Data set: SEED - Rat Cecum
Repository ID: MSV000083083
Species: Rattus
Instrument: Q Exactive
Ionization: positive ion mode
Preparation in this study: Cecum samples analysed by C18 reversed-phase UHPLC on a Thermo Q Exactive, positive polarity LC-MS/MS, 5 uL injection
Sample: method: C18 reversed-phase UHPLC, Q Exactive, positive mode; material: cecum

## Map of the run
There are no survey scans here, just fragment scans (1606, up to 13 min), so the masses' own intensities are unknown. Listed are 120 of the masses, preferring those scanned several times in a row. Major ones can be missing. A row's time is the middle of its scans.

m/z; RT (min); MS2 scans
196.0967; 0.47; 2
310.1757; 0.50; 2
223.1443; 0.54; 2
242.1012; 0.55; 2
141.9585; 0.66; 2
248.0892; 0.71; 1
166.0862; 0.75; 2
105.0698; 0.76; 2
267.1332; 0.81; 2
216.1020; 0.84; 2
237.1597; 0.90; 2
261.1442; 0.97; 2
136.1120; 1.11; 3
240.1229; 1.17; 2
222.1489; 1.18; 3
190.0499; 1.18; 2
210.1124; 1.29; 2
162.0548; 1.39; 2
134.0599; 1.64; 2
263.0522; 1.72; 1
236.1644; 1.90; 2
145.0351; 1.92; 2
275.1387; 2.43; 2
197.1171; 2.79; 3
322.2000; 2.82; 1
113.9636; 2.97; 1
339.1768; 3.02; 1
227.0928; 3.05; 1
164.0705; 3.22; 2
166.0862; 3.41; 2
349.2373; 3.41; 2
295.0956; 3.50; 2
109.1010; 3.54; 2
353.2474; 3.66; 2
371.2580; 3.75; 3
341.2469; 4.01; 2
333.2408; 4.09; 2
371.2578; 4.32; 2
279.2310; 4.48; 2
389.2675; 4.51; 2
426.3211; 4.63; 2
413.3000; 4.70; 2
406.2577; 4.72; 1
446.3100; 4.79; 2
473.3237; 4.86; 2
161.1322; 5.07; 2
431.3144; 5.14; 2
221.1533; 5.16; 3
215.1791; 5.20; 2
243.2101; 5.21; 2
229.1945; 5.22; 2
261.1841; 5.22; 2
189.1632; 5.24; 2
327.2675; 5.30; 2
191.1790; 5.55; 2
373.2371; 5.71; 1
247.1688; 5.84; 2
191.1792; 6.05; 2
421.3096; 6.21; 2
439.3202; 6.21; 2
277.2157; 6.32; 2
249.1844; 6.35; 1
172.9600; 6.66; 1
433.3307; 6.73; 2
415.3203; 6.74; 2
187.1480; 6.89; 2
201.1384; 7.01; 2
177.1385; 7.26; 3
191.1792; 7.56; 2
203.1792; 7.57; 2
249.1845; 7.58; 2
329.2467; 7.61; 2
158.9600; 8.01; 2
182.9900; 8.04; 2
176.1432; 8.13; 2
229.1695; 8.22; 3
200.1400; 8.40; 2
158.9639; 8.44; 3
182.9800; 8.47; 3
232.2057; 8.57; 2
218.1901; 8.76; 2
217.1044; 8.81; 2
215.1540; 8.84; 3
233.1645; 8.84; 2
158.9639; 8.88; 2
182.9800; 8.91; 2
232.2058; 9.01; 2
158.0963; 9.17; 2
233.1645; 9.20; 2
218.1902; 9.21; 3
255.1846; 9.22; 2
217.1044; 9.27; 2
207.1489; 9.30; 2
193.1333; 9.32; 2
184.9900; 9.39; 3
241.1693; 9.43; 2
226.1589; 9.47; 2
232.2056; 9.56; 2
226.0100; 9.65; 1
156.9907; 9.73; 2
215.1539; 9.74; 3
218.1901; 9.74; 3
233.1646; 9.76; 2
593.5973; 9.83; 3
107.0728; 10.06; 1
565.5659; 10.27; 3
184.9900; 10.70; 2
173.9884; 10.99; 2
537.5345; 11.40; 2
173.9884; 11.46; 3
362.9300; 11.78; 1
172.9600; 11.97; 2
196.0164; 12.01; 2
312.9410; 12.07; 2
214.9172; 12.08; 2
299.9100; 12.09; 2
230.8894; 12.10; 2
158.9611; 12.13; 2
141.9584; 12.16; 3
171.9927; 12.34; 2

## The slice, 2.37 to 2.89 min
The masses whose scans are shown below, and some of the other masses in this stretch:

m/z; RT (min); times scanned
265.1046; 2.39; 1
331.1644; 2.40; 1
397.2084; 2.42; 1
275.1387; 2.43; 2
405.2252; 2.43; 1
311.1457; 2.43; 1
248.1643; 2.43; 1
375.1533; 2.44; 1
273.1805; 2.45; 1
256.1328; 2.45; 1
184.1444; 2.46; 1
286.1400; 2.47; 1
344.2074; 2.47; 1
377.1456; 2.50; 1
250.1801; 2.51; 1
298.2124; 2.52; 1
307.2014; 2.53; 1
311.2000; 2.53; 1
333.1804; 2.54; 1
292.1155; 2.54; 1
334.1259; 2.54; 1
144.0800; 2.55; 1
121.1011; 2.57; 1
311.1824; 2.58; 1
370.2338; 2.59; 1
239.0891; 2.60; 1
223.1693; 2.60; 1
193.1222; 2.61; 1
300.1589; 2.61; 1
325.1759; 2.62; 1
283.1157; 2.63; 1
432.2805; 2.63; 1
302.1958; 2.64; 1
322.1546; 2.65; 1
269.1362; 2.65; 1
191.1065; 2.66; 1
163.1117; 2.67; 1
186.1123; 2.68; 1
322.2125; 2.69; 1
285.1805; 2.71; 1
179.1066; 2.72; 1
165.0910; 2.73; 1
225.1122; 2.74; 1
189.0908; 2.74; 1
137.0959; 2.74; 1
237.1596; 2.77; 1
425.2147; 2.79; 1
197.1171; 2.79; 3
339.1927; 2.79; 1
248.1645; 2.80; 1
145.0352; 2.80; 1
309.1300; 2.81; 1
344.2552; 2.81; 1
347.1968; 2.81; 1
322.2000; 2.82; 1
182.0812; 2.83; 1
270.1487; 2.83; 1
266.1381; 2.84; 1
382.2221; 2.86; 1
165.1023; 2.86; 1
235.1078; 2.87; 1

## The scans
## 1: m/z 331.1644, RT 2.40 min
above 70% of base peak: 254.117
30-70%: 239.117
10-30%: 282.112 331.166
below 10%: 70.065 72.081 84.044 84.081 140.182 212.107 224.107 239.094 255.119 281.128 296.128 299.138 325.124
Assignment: Tentative composition C18H23N2O4+. (p = 0.62).
Fragment ions: 70.065 C4H8N+; 72.081 C4H10N+; 84.044 C4H6NO+; 84.081 C5H10N+; 212.107 C14H14NO+; 224.107 C15H14NO+; 239.117 C15H15N2O+; 254.117 C16H16NO2+; 281.128 C17H17N2O2+; 282.112 C17H16NO3+; 296.128 C18H18NO3+; 299.138 C17H19N2O3+; 331.166 precursor

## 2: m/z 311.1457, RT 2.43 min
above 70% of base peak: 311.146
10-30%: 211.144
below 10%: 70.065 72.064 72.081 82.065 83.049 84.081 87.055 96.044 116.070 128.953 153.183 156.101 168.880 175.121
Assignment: Fragments with one fitting formula: 116.070 C5H10NO2+, 96.044 C5H6NO+, 87.055 C3H7N2O+, 84.081 C5H10N+, 83.049 C5H7O+, 82.065 C5H8N+, 72.081 C4H10N+, 70.065 C4H8N+. Formula candidates: C12H19N6O4+ 0.21.

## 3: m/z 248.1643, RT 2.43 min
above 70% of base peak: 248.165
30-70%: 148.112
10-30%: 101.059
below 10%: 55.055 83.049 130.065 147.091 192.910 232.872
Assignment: Ion formula C15H22NO2+; adduct and structure open. (p = 0.95).
Fragment ions: 55.055 C4H7+; 101.059 C5H9O2+; 130.065 C9H8N+; 148.112 C10H14N+; 248.165 precursor

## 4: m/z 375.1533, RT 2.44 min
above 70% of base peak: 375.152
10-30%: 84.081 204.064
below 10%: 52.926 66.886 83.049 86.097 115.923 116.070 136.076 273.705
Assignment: Fragments with one fitting formula: 136.076 C8H10NO+, 116.070 C5H10NO2+, 86.097 C5H12N+, 84.081 C5H10N+, 83.049 C5H7O+. Formula candidates: C19H23N2O6+ 0.10.

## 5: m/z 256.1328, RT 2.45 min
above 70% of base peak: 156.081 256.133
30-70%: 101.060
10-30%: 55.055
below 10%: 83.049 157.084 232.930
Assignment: C16H18NO2+; most likely C16H18NO2 as [M]+. No structure assigned. (p = 0.95). Likely class: Pyridines and derivatives.
Ranked candidates for C16H18NO2 [M]+: O=C(O)CCCC[n+]1ccc(-c2ccccc2)cc1 (in silico) (0.18); O=C(O)CCCC[n+]1cccc(-c2ccccc2)c1 (in silico) (0.03); none of these (0.79)
Fragment ions: 55.055 C4H7+; 83.049 C5H7O+; 101.060 C5H9O2+; 156.081 C11H10N+; 256.133 precursor

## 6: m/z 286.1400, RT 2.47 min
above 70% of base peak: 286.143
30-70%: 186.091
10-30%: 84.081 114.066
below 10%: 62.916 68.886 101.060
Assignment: Fragments with one fitting formula: 114.066 C4H8N3O+, 101.060 C5H9O2+, 84.081 C5H10N+.

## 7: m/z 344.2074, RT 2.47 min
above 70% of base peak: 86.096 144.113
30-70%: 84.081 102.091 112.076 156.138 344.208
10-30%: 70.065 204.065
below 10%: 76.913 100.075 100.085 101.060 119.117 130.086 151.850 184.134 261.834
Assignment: Formula candidates: C18H26N5O2+ 0.72. The first would be C18H25N5O2 as [M+H]+. Under C18H26N5O2+: peaks explained: 184.134 C10H18NO2+, 156.138 C9H18NO+, 144.113 C6H14N3O+, 130.086 C6H12NO2+, 119.117 C5H15N2O+, 112.076 C6H10NO+, 102.091 C5H12NO+, 101.060 C5H9O2+, 100.075 C5H10NO+, 86.096 C5H12N+, 84.081 C5H10N+, 70.065 C4H8N+.

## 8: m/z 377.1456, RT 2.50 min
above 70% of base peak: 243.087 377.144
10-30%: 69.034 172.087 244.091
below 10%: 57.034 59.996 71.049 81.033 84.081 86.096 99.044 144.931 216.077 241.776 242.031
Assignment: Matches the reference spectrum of Riboflavin. Formula C17H20N4O6, ion [M+H]+, structure Cc1cc2nc3c(O)nc(=O)nc-3n(CC(O)C(O)C(O)CO)c2cc1C.
Fragment ions: 57.034 C3H5O+; 69.034 C4H5O+; 71.049 C4H7O+; 99.044 C5H7O2+; 172.087 C10H10N3+; 216.077 C11H10N3O2+; 377.144 precursor

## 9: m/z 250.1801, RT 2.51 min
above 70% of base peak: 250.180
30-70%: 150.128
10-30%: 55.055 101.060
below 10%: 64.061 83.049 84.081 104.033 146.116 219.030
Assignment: Ion formula C15H24NO2+; adduct and structure open. (p = 1.00).
Fragment ions: 55.055 C4H7+; 83.049 C5H7O+; 84.081 C5H10N+; 101.060 C5H9O2+; 150.128 C10H16N+; 250.180 precursor

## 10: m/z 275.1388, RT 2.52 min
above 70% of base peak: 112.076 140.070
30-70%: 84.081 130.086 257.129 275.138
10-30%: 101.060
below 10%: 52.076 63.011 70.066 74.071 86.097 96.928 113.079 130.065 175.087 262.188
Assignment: C15H19N2O3+; most likely C15H18N2O3 as [M+H]+. No structure assigned. (p = 0.96).
Ranked candidates for C15H18N2O3 [M+H]+: O=C(O)CCCCNCC(=O)c1c[nH]c2ccccc12 (in silico) (0.10); none of these (0.90)
Fragment ions: 84.081 C5H10N+; 101.060 C5H9O2+; 112.076 C6H10NO+; 130.065 C9H8N+; 130.086 C6H12NO2+; 140.070 C7H10NO2+; 175.087 C10H11N2O+; 257.129 C15H17N2O2+; 275.138 precursor

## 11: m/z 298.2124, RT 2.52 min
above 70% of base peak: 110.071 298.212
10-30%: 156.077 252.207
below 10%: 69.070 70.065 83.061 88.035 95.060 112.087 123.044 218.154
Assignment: C15H28N3O3+; most likely C15H27N3O3 as [M+H]+. No structure assigned. (p = 0.74). Likely class: Carboxylic acids and derivatives.
Fragment ions: 95.060 C5H7N2+; 110.071 C5H8N3+; 112.087 C5H10N3+; 156.077 C6H10N3O2+; 252.207 C14H26N3O+; 298.212 precursor

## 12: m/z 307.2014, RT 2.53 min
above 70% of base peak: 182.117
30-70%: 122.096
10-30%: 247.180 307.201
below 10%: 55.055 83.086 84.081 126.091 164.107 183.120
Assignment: Tentative composition C17H27N2O3+. (p = 0.51).
Fragment ions: 83.086 C6H11+; 122.096 C8H12N+; 126.091 C7H12NO+; 164.107 C10H14NO+; 182.117 C10H16NO2+; 247.180 C15H23N2O+; 307.201 precursor

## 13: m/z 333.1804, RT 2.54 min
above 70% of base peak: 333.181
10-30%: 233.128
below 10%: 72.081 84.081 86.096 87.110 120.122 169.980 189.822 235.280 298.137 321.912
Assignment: Ion formula C18H25N2O4+; adduct and structure open. (p = 0.93).
Fragment ions: 72.081 C4H10N+; 84.081 C5H10N+; 86.096 C5H12N+; 233.128 C13H17N2O2+; 333.181 precursor

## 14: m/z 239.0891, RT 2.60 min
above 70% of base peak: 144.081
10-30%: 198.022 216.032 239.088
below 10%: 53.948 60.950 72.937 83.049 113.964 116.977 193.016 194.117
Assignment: Tentative composition C10H16NaO5+. This ion alone may not settle the call. Some main peaks are unassigned, so the spectrum may be mixed.

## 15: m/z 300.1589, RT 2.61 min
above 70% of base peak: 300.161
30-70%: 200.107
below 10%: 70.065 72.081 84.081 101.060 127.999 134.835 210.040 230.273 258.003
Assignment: Tentative composition C18H22NO3+. (p = 0.78).
Fragment ions: 70.065 C4H8N+; 72.081 C4H10N+; 84.081 C5H10N+; 101.060 C5H9O2+; 200.107 C13H14NO+; 300.161 precursor

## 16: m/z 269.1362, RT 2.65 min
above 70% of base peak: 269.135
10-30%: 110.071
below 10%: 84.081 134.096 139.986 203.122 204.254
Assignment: Fragments with one fitting formula: 134.096 C9H12N+, 110.071 C5H8N3+, 84.081 C5H10N+.

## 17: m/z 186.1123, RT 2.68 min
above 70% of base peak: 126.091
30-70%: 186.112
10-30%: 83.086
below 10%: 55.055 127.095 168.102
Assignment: Ion formula C9H16NO3+; adduct and structure open. (p = 0.99).
Fragment ions: 55.055 C4H7+; 83.086 C6H11+; 126.091 C7H12NO+; 186.112 precursor

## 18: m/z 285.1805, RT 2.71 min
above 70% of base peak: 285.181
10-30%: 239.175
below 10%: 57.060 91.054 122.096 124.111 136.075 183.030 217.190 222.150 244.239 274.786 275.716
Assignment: Tentative composition C14H25N2O4+. (p = 0.75).
Fragment ions: 91.054 C7H7+; 122.096 C8H12N+; 124.111 C8H14N+; 136.075 C8H10NO+; 222.150 C13H20NO2+; 239.175 C13H23N2O2+; 285.181 precursor

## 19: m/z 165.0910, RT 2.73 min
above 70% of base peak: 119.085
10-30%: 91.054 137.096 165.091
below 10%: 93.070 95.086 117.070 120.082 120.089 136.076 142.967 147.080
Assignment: Ion formula C10H13O2+; adduct and structure open. (p = 1.00).
Fragment ions: 91.054 C7H7+; 119.085 C9H11+; 137.096 C9H13O+; 147.080 C10H11O+; 165.091 precursor

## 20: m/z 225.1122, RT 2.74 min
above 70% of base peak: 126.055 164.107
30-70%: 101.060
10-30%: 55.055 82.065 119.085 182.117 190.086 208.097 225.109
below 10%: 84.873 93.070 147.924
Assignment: Tentative composition C12H17O4+. This ion alone may not settle the call. Some main peaks are unassigned, so the spectrum may be mixed.

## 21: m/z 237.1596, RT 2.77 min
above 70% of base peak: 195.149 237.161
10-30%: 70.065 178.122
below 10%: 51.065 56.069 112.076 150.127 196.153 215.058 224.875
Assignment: C13H21N2O2+; most likely C13H20N2O2 as [M+H]+. No structure assigned. (p = 0.78).
Ranked candidates for C13H20N2O2 [M+H]+: CC(=O)N1CCCC1c1nc(C(C)(C)C)co1 (in silico) (0.08); CC(=O)N1C=C(C2CCCN2C(C)=O)CCC1 (0.04); none of these (0.88)
Fragment ions: 70.065 C4H8N+; 112.076 C6H10NO+; 178.122 C11H16NO+; 195.149 C11H19N2O+; 237.161 precursor

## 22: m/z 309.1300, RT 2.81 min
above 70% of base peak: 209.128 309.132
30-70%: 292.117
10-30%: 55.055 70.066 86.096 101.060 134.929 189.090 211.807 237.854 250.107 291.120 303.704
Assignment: Precursor loses H2O to 291.120. Fragments with one fitting formula: 101.060 C5H9O2+, 86.096 C5H12N+, 70.066 C4H8N+, 55.055 C4H7+.

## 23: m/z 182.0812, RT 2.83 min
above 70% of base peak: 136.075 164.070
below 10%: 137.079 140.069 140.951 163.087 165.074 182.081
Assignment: C9H12NO3+; most likely C9H11NO3 as [M+H]+. No structure assigned. (p = 0.87).
Ranked candidates for C9H11NO3 [M+H]+: Tyrosine, NC(Cc1ccc(O)cc1)C(=O)O (0.13); none of these (0.87)
Fragment ions: 136.075 C8H10NO+; 164.070 C9H10NO2+; 182.081 precursor

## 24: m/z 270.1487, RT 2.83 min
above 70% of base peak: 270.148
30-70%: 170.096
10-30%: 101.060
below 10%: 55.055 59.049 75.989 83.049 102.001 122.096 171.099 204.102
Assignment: C17H20NO2+; most likely C17H20NO2 as [M]+. No structure assigned. (p = 0.78).
Ranked candidates for C17H20NO2 [M]+: O=C(O)CCCC[n+]1ccc(Cc2ccccc2)cc1 (in silico) (0.09); O=C(O)CCCC[n+]1cccc(Cc2ccccc2)c1 (in silico) (0.08); none of these (0.83)
Fragment ions: 55.055 C4H7+; 83.049 C5H7O+; 101.060 C5H9O2+; 170.096 C12H12N+; 204.102 C12H14NO2+; 270.148 precursor

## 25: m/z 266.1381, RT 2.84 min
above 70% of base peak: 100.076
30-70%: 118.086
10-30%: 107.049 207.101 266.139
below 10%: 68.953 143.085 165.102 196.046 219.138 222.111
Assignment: Ion formula C14H20NO4+; adduct and structure open. (p = 1.00).
Fragment ions: 100.076 C5H10NO+; 107.049 C7H7O+; 118.086 C5H12NO2+; 207.101 C12H15O3+; 266.139 precursor

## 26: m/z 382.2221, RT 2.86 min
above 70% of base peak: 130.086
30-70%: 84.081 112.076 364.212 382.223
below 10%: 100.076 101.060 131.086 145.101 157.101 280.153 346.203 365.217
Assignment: C20H32NO6+; most likely C20H31NO6 as [M+H]+. No structure assigned. (p = 0.96). Likely class: Prenol lipids.
Fragment ions: 84.081 C5H10N+; 101.060 C5H9O2+; 112.076 C6H10NO+; 130.086 C6H12NO2+; 364.212 C20H30NO5+; 382.223 precursor

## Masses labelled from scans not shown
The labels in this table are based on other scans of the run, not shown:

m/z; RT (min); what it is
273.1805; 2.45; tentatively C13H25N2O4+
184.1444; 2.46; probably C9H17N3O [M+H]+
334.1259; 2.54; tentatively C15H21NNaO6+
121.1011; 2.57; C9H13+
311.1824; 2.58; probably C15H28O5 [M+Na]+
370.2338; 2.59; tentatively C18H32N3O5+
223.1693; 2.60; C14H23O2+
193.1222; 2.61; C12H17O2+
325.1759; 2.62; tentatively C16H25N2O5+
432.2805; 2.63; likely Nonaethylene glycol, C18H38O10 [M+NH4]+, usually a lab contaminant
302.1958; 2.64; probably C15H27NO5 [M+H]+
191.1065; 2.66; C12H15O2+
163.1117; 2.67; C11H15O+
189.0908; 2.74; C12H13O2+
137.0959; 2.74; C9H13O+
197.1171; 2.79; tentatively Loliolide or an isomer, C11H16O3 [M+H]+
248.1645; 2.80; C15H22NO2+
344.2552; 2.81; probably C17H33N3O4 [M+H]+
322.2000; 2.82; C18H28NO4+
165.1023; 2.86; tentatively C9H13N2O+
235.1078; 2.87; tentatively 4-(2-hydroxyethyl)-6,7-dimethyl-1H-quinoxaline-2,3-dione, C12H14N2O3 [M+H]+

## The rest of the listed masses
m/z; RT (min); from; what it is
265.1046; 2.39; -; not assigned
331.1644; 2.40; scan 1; tentatively C18H23N2O4+
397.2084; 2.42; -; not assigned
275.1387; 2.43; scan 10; probably C15H18N2O3 [M+H]+
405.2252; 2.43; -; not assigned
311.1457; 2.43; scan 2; not assigned
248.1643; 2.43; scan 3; C15H22NO2+
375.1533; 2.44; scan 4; not assigned
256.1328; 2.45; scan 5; probably C16H18NO2 [M]+
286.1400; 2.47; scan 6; not assigned
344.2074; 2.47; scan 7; not assigned
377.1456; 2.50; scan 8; putatively Riboflavin, C17H20N4O6 [M+H]+
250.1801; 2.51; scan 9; C15H24NO2+
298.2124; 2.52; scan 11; probably C15H27N3O3 [M+H]+
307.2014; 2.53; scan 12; tentatively C17H27N2O3+
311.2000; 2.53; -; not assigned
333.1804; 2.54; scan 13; C18H25N2O4+
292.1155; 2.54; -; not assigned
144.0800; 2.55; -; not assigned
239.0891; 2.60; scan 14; tentatively C10H16NaO5+ (the spectrum may be mixed)
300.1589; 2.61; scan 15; tentatively C18H22NO3+
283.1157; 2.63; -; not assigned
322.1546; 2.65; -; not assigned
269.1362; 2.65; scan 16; not assigned
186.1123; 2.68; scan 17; C9H16NO3+
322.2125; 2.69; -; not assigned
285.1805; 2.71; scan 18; tentatively C14H25N2O4+
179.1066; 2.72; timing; probably [M+H-H2O]+ of the molecule that gives 197.1171 (tentatively Loliolide or an isomer)
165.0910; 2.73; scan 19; C10H13O2+
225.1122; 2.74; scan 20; tentatively C12H17O4+ (the spectrum may be mixed)
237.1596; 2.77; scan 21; probably C13H20N2O2 [M+H]+
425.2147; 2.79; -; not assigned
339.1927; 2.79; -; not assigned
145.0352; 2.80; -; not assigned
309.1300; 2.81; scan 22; not assigned
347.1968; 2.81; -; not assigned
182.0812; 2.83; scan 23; probably C9H11NO3 [M+H]+
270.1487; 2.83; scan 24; probably C17H20NO2 [M]+
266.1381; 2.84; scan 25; C14H20NO4+
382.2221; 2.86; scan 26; probably C20H31NO6 [M+H]+

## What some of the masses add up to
- At 2.79 min, 2 masses probably come from one molecule, tentatively Loliolide or an isomer (C11H16O3): 197.1171 [M+H]+ and 179.1066 [M+H-H2O]+.